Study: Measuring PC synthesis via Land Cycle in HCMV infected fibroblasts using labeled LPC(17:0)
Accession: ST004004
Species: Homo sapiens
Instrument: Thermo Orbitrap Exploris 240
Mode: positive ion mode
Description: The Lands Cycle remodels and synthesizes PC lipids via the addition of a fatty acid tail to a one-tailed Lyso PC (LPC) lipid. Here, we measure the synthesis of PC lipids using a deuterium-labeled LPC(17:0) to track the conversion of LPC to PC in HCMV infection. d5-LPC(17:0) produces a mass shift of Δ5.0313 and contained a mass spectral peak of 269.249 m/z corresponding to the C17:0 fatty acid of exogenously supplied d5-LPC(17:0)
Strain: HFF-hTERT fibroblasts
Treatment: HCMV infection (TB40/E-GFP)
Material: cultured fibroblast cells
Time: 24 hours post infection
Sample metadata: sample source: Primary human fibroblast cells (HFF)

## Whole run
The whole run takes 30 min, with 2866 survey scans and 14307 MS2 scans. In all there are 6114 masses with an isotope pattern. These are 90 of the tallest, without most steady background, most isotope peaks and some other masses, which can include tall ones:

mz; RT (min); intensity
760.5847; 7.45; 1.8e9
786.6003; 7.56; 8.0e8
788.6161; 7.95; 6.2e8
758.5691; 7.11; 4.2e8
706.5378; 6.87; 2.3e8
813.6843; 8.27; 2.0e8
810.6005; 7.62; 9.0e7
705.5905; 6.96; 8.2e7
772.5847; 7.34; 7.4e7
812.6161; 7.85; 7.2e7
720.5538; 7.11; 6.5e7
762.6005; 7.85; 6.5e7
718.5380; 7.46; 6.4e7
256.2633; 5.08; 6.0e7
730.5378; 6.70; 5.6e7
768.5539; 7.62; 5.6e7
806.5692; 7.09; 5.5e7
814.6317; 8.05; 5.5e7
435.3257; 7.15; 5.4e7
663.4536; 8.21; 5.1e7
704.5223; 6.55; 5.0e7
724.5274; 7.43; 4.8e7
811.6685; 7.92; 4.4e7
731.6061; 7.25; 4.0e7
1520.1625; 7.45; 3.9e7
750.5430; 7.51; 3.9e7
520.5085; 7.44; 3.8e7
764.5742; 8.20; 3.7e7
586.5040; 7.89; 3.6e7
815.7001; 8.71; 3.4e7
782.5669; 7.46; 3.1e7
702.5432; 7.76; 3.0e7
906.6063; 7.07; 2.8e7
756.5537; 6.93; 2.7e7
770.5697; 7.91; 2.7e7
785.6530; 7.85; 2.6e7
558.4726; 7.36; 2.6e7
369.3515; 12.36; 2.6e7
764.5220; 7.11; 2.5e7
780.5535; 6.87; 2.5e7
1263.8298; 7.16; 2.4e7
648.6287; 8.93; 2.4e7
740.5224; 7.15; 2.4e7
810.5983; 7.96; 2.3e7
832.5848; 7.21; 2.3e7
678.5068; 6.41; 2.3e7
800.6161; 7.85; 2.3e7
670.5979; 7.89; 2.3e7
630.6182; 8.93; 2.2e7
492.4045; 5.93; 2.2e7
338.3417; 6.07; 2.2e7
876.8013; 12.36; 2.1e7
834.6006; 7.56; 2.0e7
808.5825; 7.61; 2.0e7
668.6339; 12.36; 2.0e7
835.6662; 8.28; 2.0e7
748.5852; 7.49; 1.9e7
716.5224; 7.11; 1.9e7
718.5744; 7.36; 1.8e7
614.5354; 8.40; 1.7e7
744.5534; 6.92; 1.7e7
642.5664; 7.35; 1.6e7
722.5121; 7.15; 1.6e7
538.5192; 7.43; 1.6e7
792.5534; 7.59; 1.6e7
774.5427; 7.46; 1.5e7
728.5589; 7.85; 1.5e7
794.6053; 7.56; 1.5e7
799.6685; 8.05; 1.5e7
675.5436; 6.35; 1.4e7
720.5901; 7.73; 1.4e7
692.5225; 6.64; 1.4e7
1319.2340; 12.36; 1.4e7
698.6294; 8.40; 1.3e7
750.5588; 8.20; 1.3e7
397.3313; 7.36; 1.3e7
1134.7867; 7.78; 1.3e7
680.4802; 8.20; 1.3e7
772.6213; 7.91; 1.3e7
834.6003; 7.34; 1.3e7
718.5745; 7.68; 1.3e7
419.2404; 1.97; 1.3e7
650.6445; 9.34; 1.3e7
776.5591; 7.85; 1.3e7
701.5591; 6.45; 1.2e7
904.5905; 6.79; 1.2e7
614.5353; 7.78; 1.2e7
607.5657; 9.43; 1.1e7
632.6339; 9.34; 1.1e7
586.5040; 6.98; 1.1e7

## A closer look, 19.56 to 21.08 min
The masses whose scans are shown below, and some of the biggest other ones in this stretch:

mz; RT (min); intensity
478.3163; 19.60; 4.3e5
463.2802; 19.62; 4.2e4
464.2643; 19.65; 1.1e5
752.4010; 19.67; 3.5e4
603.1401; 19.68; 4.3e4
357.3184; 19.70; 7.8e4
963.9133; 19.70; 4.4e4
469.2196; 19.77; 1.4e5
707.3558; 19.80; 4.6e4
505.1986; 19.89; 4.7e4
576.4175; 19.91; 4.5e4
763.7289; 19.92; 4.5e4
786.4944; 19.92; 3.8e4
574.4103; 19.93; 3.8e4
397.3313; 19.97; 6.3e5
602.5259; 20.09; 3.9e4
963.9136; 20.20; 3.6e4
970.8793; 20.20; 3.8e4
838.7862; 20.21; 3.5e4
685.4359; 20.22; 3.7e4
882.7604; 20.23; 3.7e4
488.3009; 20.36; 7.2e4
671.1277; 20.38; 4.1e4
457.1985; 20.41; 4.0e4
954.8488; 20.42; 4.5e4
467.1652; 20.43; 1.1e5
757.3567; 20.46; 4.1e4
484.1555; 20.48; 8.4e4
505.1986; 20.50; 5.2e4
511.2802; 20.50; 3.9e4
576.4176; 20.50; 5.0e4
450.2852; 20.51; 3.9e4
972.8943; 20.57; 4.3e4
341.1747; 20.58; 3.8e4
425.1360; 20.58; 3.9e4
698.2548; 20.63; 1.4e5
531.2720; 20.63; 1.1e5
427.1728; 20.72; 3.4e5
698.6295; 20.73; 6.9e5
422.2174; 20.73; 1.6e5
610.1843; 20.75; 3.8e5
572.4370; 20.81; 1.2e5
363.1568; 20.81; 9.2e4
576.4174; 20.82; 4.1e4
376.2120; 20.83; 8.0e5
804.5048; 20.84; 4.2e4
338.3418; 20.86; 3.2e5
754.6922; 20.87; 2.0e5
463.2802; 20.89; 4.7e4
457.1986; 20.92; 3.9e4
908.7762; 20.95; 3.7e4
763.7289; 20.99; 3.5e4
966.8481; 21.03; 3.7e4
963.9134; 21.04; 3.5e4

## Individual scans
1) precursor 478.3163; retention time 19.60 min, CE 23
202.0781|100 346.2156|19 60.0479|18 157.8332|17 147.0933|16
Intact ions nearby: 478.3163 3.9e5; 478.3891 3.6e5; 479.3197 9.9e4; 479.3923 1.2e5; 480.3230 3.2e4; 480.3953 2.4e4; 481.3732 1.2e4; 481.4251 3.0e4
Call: Formula candidates: C27H44NO6+ 0.46.

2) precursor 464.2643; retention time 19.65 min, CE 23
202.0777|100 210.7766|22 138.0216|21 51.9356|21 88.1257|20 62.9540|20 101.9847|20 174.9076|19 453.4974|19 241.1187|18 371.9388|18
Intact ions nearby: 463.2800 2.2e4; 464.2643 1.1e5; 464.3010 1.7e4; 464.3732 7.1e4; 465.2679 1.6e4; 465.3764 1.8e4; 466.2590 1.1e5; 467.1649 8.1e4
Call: Formula candidates: C17H44N3O7P2+ 0.27.

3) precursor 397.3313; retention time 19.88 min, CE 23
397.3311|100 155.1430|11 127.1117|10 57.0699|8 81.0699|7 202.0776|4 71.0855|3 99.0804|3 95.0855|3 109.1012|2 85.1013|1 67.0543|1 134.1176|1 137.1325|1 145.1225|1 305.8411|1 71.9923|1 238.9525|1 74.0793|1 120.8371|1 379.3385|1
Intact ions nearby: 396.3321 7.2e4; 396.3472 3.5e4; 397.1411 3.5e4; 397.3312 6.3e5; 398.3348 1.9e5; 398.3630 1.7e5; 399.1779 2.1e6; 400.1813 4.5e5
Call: Ion formula C24H45O4+; adduct and structure open. Estimated probability 0.99. Likely class: Fatty Acyls.
Fragment ions:
  57.0699 = C4H9+
  67.0543 = C5H7+
  71.0855 = C5H11+
  81.0699 = C6H9+
  85.1013 = C6H13+
  95.0855 = C7H11+
  99.0804 = C6H11O+
  109.1012 = C8H13+
  127.1117 = C8H15O+
  137.1325 = C10H17+
  145.1225 = C8H17O2+
  155.1430 = C10H19O+
  397.3311 = C24H45O4+ precursor
Ranked candidates for C24H46O5 [M+H-H2O]+:
  [2-(hydroxymethyl)-2-(octanoyloxymethyl)butyl] decanoate, CCCCCCCCCC(=O)OCC(CC)(CO)COC(=O)CCCCCCC: 18%
  other: 82%

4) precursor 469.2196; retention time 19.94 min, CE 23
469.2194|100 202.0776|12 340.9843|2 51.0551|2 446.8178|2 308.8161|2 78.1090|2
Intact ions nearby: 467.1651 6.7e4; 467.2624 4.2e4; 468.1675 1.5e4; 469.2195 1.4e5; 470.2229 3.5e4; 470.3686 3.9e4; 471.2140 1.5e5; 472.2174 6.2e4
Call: Formula candidates: C21H38ClO9+ 0.08.

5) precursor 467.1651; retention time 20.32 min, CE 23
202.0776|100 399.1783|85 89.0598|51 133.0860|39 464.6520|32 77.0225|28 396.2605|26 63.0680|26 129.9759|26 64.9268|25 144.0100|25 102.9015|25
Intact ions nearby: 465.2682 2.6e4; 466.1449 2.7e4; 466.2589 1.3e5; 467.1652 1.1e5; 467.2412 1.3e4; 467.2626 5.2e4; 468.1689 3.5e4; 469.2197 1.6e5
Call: No confident match or formula.

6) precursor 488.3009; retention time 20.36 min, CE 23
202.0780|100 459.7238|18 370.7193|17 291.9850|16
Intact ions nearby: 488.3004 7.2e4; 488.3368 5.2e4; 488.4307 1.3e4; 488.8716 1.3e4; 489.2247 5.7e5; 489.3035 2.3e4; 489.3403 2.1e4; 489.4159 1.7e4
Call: Ion formula probably C28H42NO6+. Estimated probability 0.60. The spectrum may be mixed.
Ranked candidates for C28H38O6 [M+NH4]+:
  Withanolide D, CC1=C(C)C(=O)OC(C(C)(O)C2CCC3C4CC5OC56C(O)C=CC(=O)C6(C)C4CCC32C)C1: 32%
  other: 68%

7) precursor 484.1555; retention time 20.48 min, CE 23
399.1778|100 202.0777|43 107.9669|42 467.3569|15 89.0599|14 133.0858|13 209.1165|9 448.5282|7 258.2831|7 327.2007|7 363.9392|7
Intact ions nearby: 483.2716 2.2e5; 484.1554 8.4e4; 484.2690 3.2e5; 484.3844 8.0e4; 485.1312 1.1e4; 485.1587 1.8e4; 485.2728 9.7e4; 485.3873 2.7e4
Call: No annotation. The spectrum may be mixed.

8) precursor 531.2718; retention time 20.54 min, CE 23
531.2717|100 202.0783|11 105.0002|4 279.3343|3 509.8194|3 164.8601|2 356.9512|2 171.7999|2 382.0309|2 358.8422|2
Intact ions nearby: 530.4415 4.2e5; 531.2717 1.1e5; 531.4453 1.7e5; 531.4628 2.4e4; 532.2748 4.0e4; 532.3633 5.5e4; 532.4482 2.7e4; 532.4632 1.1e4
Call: Formula candidates: C34H40FO2S+ 0.10. The spectrum may be mixed.

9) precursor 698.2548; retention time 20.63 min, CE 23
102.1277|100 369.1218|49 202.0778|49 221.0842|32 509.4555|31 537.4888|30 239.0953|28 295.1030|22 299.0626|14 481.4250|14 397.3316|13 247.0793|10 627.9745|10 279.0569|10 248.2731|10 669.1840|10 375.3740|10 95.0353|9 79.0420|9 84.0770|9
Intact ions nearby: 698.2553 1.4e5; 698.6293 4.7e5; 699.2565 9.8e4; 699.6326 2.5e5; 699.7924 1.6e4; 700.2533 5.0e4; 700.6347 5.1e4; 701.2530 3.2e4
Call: Unassigned. The spectrum may be mixed.

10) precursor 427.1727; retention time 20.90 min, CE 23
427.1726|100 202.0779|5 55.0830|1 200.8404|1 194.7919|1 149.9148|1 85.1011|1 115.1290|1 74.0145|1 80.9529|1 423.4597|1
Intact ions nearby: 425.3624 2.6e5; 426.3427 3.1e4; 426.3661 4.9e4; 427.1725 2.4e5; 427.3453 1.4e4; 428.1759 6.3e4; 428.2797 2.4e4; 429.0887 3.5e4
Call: Formula candidates: C17H32O10P+ 0.08.

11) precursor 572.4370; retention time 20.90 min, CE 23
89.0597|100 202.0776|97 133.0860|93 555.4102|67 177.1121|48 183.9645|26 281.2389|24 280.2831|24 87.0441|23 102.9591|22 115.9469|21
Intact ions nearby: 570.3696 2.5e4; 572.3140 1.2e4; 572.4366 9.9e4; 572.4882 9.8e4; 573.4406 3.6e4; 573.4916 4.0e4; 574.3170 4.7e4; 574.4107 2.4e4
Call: [M+NH4]+ of C28H58O10; a weak lead is CCCCCCCCCCOCCOCCOCCOCCOCCOCCOCCOCCOCCO or something close to it. Estimated probability 0.51. Likely class: Organooxygen compounds. The spectrum may be mixed.
Fragment ions:
  87.0441 = C4H7O2+
  89.0597 = C4H9O2+
  133.0860 = C6H13O3+
  177.1121 = C8H17O4+
  555.4102 = C28H59O10+ (loss of NH3)
Ranked candidates for C28H58O10 [M+NH4]+:
  CCCCCCCCCCOCCOCCOCCOCCOCCOCCOCCOCCOCCO: 41%
  CC(C)CCCCCCCOCCOCCOCCOCCOCCOCCOCCOCCOCCO: 4%
  other: 55%

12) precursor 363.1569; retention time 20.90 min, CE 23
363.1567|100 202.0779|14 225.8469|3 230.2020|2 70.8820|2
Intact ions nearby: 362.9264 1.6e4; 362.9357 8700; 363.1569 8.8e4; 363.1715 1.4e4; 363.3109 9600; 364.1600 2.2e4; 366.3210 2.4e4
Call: Ion formula probably C21H24NaO4+. This ion alone may not settle the call.

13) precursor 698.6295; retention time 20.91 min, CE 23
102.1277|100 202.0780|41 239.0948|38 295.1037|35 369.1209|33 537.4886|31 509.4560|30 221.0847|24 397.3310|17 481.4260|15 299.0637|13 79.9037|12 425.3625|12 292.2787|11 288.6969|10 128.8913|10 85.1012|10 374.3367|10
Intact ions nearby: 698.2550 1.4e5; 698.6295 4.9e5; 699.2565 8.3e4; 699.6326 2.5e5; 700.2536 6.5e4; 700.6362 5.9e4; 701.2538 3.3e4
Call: Ion formula C42H84NO6+; adduct and structure open.

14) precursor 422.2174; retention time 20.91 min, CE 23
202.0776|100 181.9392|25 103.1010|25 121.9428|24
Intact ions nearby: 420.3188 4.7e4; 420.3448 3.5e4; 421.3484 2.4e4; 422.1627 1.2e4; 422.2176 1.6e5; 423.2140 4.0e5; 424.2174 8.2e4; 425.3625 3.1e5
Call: Ion formula probably C22H32NO7+. Estimated probability 0.51.

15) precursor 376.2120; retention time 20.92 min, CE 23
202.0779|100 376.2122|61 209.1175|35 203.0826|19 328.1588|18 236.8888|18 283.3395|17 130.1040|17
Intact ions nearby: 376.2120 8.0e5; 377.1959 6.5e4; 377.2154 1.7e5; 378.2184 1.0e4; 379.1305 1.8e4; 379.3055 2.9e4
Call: Ion formula probably C21H30NO5+. A better scan would help confirm this. Estimated probability 0.81.
Fragment ions:
  209.1175 = C12H17O3+
  376.2122 = C21H30NO5+ precursor

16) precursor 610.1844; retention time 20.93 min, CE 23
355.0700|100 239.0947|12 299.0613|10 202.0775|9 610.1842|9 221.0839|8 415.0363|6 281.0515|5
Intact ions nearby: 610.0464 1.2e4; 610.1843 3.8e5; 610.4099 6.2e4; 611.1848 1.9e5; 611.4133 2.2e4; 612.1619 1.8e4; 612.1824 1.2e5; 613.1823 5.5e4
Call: Reads as siloxane background ion. Estimated probability 0.95.

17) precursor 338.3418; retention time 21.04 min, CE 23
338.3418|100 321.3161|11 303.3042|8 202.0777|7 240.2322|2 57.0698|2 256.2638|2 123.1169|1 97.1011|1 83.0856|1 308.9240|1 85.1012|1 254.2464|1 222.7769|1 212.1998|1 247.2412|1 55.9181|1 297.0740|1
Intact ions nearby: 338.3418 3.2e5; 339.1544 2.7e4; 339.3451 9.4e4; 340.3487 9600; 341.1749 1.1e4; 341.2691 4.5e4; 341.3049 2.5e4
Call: Ion formula C22H44NO+; adduct and structure open.

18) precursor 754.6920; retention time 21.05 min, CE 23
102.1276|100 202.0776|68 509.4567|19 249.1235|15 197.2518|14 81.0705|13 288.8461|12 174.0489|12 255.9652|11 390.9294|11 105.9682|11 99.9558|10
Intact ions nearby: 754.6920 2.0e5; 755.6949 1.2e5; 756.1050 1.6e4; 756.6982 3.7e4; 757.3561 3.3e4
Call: Ion formula probably C46H92NO6+.

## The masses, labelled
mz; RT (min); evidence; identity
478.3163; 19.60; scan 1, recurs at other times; unassigned (perhaps background, or a peak's tail)
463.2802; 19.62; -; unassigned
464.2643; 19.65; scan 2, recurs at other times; unassigned (perhaps background, or a peak's tail)
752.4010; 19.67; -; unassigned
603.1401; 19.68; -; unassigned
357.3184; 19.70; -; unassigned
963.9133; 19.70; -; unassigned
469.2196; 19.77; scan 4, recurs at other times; unassigned (perhaps background, or a peak's tail)
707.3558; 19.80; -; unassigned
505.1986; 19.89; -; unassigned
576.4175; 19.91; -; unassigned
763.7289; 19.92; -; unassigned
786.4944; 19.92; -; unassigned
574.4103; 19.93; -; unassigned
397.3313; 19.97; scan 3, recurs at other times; C24H45O4+ (perhaps background, or a peak's tail)
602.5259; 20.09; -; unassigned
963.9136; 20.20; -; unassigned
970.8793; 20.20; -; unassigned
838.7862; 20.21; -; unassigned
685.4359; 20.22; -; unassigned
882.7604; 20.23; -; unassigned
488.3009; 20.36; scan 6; tentatively C28H42NO6+ (the spectrum may be mixed)
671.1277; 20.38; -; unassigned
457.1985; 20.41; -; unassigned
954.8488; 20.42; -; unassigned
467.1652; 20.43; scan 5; unassigned
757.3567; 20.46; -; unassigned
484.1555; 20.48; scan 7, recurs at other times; unassigned (perhaps background, or a peak's tail)
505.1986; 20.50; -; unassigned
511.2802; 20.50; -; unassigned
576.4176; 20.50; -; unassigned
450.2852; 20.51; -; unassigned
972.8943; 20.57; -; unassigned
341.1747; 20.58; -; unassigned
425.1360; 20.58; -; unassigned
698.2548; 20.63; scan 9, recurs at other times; unassigned (perhaps background, or a peak's tail)
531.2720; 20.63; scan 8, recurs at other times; unassigned (perhaps background, or a peak's tail)
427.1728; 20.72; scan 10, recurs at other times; unassigned (perhaps background, or a peak's tail)
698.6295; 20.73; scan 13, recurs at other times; probably C42H84NO6+ (perhaps background, or a peak's tail)
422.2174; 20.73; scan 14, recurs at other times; tentatively C22H32NO7+ (perhaps background, or a peak's tail)
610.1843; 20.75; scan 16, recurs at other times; probably a siloxane background ion (perhaps background, or a peak's tail)
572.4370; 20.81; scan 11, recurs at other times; tentatively CCCCCCCCCCOCCOCCOCCOCCOCCOCCOCCOCCOCCO or an isomer, C28H58O10 [M+NH4]+ (the spectrum may be mixed), usually a lab contaminant (perhaps background, or a peak's tail)
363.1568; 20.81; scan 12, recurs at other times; tentatively C21H24NaO4+ (perhaps background, or a peak's tail)
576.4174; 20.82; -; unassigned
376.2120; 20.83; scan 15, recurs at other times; tentatively C21H30NO5+ (perhaps background, or a peak's tail)
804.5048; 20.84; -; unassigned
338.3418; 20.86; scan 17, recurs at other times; probably C22H44NO+ (perhaps background, or a peak's tail)
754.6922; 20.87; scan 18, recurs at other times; tentatively C46H92NO6+ (perhaps background, or a peak's tail)
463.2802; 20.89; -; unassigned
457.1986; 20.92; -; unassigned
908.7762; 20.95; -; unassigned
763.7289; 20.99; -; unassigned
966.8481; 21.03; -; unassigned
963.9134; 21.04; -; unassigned